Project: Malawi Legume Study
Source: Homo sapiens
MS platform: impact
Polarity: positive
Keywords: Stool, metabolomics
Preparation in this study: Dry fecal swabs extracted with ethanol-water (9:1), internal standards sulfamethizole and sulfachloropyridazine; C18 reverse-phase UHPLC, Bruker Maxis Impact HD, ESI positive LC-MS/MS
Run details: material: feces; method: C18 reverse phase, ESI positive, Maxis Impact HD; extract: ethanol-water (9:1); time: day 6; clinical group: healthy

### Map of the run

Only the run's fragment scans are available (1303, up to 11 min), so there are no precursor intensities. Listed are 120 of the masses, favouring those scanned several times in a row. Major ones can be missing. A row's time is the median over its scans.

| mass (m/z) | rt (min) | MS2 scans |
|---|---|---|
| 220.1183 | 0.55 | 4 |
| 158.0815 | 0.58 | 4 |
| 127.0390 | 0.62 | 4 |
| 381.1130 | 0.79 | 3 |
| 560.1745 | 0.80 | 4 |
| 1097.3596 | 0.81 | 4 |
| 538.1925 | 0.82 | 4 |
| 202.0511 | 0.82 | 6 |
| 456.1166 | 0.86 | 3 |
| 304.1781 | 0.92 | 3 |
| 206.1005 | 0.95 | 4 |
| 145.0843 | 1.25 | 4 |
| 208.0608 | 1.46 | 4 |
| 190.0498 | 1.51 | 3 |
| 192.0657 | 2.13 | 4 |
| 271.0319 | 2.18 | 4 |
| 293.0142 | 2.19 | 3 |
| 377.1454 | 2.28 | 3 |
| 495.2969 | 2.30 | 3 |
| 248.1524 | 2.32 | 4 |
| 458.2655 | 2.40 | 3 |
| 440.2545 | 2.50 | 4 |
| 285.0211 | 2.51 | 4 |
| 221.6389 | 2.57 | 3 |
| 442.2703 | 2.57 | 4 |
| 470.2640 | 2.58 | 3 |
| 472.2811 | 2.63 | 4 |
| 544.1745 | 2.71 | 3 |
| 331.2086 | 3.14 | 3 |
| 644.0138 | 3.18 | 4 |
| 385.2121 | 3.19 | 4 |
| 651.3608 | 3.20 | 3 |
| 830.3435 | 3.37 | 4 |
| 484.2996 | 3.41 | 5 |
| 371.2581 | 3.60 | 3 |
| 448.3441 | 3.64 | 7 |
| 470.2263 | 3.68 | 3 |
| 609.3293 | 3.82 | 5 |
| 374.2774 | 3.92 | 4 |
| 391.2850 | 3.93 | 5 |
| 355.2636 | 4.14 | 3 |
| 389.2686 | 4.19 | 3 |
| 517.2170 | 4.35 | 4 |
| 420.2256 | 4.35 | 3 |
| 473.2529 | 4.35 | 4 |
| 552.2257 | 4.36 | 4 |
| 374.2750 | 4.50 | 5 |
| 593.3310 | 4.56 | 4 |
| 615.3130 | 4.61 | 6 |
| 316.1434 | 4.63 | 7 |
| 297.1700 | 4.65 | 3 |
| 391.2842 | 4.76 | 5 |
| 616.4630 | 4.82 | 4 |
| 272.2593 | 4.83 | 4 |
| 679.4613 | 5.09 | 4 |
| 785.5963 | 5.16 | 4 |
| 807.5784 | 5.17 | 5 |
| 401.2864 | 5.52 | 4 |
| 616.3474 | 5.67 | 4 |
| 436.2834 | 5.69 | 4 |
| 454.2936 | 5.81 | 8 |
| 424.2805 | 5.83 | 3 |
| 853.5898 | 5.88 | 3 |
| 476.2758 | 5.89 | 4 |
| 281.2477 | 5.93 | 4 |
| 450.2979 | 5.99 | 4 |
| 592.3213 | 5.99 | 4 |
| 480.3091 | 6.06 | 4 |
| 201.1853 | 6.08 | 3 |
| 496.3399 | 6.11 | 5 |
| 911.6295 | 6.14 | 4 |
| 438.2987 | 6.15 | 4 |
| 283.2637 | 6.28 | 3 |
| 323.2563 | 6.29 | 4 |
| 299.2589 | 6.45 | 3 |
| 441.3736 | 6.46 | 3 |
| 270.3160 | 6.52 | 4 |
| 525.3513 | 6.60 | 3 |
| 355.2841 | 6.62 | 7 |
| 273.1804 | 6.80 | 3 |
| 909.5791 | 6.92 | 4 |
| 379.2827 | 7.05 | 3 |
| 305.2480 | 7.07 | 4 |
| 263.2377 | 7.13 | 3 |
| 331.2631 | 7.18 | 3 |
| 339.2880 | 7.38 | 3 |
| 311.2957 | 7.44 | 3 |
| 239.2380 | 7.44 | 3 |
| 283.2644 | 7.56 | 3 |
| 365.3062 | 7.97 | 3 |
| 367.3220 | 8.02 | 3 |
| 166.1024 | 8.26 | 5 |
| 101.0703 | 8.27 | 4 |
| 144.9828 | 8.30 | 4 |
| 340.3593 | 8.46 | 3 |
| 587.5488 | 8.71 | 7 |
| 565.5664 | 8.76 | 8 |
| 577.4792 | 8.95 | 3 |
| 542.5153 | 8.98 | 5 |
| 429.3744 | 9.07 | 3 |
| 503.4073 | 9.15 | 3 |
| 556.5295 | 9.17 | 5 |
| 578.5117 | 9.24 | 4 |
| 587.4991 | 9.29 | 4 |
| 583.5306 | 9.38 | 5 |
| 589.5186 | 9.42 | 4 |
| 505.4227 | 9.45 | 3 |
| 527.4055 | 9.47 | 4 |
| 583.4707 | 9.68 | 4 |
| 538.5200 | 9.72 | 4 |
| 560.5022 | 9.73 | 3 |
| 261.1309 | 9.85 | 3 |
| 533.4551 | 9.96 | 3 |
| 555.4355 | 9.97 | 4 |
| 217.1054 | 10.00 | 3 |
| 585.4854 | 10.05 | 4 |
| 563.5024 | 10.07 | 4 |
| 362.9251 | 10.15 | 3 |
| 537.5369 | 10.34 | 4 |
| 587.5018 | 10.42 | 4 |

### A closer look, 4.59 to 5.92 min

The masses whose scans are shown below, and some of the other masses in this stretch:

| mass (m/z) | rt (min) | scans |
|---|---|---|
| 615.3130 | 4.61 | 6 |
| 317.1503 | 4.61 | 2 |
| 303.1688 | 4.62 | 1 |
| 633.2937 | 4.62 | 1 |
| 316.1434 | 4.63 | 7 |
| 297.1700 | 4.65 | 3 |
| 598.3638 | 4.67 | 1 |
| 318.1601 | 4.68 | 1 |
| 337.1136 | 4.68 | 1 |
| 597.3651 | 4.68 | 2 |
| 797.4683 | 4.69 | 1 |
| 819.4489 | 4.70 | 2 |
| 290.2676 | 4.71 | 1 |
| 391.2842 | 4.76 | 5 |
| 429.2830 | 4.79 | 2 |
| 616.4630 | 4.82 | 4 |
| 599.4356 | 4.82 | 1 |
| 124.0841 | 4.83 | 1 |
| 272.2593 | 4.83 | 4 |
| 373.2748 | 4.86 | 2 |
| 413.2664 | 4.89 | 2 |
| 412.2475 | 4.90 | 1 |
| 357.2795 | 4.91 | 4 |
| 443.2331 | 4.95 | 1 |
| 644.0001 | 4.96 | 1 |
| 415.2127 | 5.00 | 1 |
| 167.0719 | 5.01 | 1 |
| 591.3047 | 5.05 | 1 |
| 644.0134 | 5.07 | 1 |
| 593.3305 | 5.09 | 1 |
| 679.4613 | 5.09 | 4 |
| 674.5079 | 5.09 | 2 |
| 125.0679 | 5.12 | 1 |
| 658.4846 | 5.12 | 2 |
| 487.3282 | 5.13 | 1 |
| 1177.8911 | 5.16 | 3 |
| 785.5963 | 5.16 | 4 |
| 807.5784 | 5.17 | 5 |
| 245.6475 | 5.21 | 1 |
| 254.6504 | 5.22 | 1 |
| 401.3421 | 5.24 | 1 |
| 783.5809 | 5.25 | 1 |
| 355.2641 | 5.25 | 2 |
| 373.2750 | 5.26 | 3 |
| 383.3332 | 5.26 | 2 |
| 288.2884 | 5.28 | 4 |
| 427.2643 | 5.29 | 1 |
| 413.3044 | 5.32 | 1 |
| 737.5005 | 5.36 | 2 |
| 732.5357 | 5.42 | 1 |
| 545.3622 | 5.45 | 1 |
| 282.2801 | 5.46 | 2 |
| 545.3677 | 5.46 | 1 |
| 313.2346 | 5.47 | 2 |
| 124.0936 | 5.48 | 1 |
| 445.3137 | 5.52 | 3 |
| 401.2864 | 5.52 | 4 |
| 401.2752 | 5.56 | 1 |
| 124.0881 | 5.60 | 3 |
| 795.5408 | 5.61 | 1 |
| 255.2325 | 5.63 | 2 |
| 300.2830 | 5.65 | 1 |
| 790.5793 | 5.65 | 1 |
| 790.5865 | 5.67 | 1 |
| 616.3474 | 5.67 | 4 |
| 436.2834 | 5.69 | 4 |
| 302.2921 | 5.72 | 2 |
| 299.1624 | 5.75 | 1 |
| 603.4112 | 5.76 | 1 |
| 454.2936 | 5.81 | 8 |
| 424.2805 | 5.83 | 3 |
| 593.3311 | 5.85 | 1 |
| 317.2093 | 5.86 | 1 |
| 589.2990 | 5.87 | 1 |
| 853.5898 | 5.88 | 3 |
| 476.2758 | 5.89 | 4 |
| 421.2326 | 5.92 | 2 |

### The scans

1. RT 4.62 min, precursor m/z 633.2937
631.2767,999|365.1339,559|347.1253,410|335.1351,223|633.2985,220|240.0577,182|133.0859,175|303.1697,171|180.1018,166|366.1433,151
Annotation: Tentative composition C34H41N4O8+. The call may need more than this one scan.

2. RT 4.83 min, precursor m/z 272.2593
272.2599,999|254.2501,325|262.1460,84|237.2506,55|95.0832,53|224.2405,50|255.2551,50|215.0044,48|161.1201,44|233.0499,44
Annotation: Tentative composition C16H34NO2+.

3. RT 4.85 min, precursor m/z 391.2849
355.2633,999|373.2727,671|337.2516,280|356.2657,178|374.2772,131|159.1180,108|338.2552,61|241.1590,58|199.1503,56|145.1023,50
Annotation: [M+H-H2O]+ of C24H40O5; probably cholic acid, CC(CCC(=O)O)C1CCC2C3C(O)CC4CC(O)CCC4(C)C3CC(O)C12C or a near isomer.
Ranked candidates:
- cholic acid, CC(CCC(=O)O)C1CCC2C3C(O)CC4CC(O)CCC4(C)C3CC(O)C12C as [M+H-H2O]+ 0.35
- CC(CCC(=O)O)C1CCC2C3CCC4CC(O)CCC4(C)C34OC4CC12C as [M+H]+ 0.04
- 3beta-Hydroxy-11-oxo-5beta-cholan-24-oic Acid, CC(CCC(=O)O)C1CCC2C3CCC4CC(O)CCC4(C)C3C(=O)CC12C as [M+H]+ 0.04
- CC(CCC(=O)O)C1CCC2C3C(O)CC4CC(O)CCC4(C)C3C(O)CC12C as [M+H-H2O]+ 0.04
- 3alpha,12alpha,15alpha-Trihydroxy-5beta-cholan-24-oic Acid, CC(CCC(=O)O)C1CC(O)C2C3CCC4CC(O)CCC4(C)C3CC(O)C12C as [M+H-H2O]+ 0.04
- other 0.49

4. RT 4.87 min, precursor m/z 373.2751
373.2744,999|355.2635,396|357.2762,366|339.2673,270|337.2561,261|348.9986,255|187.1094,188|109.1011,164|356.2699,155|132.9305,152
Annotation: Tentative composition C24H37O3+.

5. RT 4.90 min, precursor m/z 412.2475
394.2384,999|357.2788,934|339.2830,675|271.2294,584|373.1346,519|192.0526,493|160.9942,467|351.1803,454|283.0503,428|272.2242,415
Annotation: Composition C23H35NNaO4+; not identified further. Another ion of the same compound would help confirm this. Much of the strong signal is not assigned to this ion.

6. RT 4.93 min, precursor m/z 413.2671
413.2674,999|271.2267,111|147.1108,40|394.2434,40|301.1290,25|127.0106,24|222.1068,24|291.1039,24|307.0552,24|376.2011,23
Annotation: Tentative composition C24H38NaO4+. This scan alone may not settle the call.

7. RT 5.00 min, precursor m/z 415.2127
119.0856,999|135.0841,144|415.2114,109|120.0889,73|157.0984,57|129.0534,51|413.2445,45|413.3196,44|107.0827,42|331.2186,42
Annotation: C24H31O6+; most likely C24H30O6 as [M+H]+. No structure assigned.

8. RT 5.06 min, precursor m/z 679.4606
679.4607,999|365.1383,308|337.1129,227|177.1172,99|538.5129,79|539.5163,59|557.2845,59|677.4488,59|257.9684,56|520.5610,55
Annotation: Tentative composition C33H68NaO12+. Another ion of the same compound would help confirm this.

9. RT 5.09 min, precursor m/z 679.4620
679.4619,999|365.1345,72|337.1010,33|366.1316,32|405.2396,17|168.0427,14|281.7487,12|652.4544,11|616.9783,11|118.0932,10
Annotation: Tentative composition C33H68NaO12+. Another ion of the same compound would help confirm this.

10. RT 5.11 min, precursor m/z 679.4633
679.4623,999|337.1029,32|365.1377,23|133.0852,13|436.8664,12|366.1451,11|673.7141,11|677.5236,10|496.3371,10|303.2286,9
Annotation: Tentative composition C33H68NaO12+. Another ion of the same compound would help confirm this.

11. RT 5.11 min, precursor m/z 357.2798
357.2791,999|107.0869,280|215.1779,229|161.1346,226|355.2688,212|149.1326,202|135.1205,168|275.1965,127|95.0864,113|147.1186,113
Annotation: Tentative composition C24H37O2+.

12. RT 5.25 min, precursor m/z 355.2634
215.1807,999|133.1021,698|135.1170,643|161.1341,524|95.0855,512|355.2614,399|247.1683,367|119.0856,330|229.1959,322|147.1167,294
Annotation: Composition C24H35O2+; not identified further.

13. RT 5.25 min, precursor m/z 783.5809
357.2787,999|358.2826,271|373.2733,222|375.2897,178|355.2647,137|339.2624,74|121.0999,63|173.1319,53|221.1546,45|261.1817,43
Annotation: C48H79O8+; most likely C48H78O8 as [M+H]+. No structure assigned. Class: Steroids and steroid derivatives.
Ranked candidates for C48H78O8 [M+H]+:
- CC(CCC(=O)OC1CCC2(C)C(C1)CC(O)C1C2CC(O)C2(C)C(C(C)CCC(=O)O)CCC12)C1CCC2C3CCC4CC(O)CCC4(C)C3CC(O)C12C 0.40
- CC(CCC(=O)O)C1CCC2C3C(O)CC4CC(OC(=O)CCC(C)C5CCC6C7C(O)CC8CC(O)CCC8(C)C7CC(O)C56C)CCC4(C)C3CCC12C 0.12
- CC(CCC(=O)OC1CCC2(C)C(C1)CC(O)C1C2CC(O)C2(C)C(C(C)CCC(=O)O)CCC12)C1CCC2C3C(O)CC4CC(O)CCC4(C)C3CCC12C 0.06
- other 0.42

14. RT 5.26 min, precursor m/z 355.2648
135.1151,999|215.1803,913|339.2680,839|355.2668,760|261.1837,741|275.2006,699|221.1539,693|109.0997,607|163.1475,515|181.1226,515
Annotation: Composition C24H35O2+; not identified further. This scan alone may not settle the call.

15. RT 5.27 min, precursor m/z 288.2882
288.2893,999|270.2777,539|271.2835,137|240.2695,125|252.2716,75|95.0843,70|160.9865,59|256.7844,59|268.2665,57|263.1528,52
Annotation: Tentative composition C17H38NO2+.

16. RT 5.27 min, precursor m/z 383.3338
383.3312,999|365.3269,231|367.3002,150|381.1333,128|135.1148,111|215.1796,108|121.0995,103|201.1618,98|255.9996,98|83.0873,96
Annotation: Composition C27H43O+; not identified further. This scan alone may not settle the call.

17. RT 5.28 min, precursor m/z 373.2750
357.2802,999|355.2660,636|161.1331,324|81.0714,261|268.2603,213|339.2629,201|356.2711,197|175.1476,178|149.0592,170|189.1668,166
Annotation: Tentative composition C24H37O3+.

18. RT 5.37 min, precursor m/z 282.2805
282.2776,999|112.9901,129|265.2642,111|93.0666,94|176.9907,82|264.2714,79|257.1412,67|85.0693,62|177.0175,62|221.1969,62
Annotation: Composition C18H36NO+; not identified further. This scan alone may not settle the call.

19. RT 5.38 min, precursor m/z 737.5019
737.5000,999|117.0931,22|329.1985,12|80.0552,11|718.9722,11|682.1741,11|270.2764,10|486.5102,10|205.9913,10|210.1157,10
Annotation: Composition C36H74NaO13+; not identified further. Another ion of the same compound would help confirm this.

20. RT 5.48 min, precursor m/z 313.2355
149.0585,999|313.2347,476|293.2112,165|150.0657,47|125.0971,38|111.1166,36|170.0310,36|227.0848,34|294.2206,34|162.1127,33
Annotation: Tentative composition C18H33O4+. This scan alone may not settle the call.

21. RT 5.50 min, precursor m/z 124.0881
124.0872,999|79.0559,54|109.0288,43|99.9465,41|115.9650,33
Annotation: Tentative composition C6H10N3+. This scan alone may not settle the call.

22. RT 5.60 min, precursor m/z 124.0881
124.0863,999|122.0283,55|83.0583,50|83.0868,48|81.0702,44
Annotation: Composition C6H10N3+; not identified further. This scan alone may not settle the call.

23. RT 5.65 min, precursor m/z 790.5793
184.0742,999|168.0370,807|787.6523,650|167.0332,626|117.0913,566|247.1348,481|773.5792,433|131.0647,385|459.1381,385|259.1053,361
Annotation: [M+H]+ of PC O-38:7, C46H80NO7P (rule-based lipid annotation).

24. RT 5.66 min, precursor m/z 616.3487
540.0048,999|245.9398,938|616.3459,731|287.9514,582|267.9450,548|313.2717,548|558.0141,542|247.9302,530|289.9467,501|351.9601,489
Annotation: Tentative composition C27H55NO12P+. This scan alone may not settle the call. Much of the strong signal is not assigned to this ion.

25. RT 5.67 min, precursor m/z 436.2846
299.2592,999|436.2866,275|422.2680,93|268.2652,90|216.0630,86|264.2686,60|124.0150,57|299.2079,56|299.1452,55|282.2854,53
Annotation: Tentative composition C21H43NO6P+. This scan alone may not settle the call.

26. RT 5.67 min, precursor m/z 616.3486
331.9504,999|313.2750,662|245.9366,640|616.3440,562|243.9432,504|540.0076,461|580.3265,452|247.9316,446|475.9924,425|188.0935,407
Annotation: Tentative composition C27H55NO12P+. This scan alone may not settle the call. Much of the strong signal is not assigned to this ion.

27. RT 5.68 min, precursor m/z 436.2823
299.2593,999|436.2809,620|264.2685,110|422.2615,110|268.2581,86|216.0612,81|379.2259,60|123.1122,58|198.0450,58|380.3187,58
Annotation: Tentative composition C21H43NO6P+. This scan alone may not settle the call.

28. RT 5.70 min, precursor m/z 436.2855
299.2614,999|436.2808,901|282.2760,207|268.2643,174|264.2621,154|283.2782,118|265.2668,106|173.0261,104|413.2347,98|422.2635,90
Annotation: Tentative composition C21H43NO6P+. This scan alone may not settle the call.

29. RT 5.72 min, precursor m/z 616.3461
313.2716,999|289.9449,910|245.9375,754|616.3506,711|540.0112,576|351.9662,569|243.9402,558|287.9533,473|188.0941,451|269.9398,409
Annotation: Composition C27H55NO12P+; not identified further. This scan alone may not settle the call.

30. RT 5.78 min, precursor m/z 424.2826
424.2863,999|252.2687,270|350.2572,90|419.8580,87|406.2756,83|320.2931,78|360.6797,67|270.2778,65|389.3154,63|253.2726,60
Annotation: Tentative composition C20H43NO6P+. This scan alone may not settle the call.

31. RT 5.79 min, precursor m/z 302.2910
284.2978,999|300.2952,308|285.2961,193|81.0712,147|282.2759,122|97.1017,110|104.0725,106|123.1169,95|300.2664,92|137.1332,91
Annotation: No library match. Formula: undetermined. By mass alone: 97.1017 C7H13+, 81.0712 C6H9+.

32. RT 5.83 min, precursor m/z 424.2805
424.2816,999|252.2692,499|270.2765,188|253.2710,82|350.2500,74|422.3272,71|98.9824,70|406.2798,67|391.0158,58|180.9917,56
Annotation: Tentative composition C20H43NO6P+. This scan alone may not settle the call.

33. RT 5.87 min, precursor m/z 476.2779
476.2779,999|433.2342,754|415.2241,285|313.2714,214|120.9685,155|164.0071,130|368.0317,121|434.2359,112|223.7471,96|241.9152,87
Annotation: C21H44NNaO7P+; most likely C21H44NO7P as [M+Na]+. No structure assigned.

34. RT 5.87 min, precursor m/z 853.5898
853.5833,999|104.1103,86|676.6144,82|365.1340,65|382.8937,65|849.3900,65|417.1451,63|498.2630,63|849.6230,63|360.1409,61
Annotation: Tentative composition C42H86NaO15+. Another ion of the same compound would help confirm this.

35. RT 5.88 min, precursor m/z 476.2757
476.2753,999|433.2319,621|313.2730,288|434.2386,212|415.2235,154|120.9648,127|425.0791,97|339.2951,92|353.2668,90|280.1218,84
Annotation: Likely the lipid LPE 16:0 (C21H44NO7P, [M+Na]+).

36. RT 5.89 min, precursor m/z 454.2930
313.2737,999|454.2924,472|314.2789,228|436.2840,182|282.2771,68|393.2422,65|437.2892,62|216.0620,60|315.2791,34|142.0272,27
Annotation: Elutes with scan 35, and together they fit one molecule, C21H44NO7P, as [M+Na]+ there and [M+H]+ here. Lipid: LPE 16:0 (C21H44NO7P, [M+H]+). Branching and the place of the chain on the backbone are not determined.

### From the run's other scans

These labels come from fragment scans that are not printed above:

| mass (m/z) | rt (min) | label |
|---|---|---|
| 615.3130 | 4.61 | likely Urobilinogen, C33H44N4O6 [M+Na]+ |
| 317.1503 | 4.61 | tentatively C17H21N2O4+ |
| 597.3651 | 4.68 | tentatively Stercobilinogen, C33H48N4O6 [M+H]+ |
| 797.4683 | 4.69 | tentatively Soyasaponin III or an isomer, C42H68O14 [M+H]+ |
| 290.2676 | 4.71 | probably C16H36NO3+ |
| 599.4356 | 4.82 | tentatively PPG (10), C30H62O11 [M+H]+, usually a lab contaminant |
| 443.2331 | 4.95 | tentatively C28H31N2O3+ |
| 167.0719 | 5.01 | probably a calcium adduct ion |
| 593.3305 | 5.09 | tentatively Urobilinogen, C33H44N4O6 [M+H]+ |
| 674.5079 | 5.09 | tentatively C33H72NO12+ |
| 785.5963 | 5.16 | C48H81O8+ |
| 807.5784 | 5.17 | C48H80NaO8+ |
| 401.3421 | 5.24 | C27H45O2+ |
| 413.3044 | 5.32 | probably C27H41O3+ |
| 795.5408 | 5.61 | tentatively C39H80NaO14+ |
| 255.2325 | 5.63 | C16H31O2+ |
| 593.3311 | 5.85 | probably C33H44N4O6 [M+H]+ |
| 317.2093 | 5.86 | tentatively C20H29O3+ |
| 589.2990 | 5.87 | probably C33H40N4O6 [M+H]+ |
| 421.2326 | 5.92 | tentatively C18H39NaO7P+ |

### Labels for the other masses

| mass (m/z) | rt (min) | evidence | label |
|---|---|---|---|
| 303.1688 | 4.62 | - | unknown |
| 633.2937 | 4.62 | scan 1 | tentatively C34H41N4O8+ |
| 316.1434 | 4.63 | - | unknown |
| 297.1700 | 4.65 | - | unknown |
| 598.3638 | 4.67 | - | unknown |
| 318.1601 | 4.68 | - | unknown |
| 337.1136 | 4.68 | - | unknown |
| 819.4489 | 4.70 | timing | probably [M+Na]+ of the molecule that gives 797.4683 (tentatively Soyasaponin III or an isomer) |
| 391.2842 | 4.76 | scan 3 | likely cholic acid or an isomer, C24H40O5 [M+H-H2O]+ |
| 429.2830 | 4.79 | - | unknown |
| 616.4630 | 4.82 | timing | probably [M+NH4]+ of the molecule that gives 599.4356 (tentatively PPG (10)), usually a lab contaminant |
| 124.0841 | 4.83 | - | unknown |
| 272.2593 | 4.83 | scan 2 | tentatively C16H34NO2+ |
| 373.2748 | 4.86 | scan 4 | tentatively C24H37O3+ |
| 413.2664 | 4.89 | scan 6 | tentatively C24H38NaO4+ |
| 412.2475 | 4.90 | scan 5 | probably C23H35NNaO4+ (the spectrum may be mixed) |
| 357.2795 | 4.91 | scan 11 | tentatively C24H37O2+ |
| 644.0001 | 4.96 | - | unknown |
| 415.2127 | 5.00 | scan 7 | probably C24H30O6 [M+H]+ |
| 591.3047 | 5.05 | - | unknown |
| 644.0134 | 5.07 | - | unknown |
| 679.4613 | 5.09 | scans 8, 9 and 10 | tentatively C33H68NaO12+ |
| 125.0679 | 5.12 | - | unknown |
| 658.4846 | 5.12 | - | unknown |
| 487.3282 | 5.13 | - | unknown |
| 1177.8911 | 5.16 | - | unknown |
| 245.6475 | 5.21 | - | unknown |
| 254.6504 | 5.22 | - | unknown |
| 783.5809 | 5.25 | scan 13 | probably C48H78O8 [M+H]+ |
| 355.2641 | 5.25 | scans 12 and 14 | C24H35O2+ |
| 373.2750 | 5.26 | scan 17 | tentatively C24H37O3+ |
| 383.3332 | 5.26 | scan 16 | probably C27H43O+ |
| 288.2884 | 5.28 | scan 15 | tentatively C17H38NO2+ |
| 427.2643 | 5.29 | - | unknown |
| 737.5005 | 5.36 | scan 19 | probably C36H74NaO13+ |
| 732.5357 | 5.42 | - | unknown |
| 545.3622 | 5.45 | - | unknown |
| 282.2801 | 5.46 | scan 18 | probably C18H36NO+ |
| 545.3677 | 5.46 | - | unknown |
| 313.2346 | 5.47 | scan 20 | tentatively C18H33O4+ |
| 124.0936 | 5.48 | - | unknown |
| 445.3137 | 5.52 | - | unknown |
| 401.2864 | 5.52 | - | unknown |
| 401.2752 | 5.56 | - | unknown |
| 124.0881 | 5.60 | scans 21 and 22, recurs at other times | tentatively C6H10N3+ (perhaps background, or a peak's tail) |
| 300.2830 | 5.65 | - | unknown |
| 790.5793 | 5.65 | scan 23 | PC O-38:7, C46H80NO7P [M+H]+ |
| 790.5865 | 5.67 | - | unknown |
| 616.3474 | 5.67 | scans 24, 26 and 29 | tentatively C27H55NO12P+ (the spectrum may be mixed) |
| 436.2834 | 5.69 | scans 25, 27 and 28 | tentatively C21H43NO6P+ |
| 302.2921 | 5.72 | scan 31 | unknown |
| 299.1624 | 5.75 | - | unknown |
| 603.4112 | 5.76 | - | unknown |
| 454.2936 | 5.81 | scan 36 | LPE 16:0, C21H44NO7P [M+H]+ |
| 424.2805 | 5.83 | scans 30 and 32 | tentatively C20H43NO6P+ |
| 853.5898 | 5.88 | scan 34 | tentatively C42H86NaO15+ |
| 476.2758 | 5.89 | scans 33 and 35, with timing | probably [M+Na]+ of the molecule that gives 454.2936 (LPE 16:0) |

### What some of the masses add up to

- At 4.69 min, 2 masses probably come from one molecule, tentatively Soyasaponin III or an isomer (C42H68O14): 797.4683 [M+H]+ and 819.4489 [M+Na]+.
- At 4.82 min, 2 masses probably come from one molecule, tentatively PPG (10) (C30H62O11), usually a lab contaminant: 599.4356 [M+H]+ and 616.4630 [M+NH4]+.
- At 5.81 min, 2 masses probably come from one molecule, LPE 16:0 (C21H44NO7P): 454.2936 [M+H]+ and 476.2758 [M+Na]+.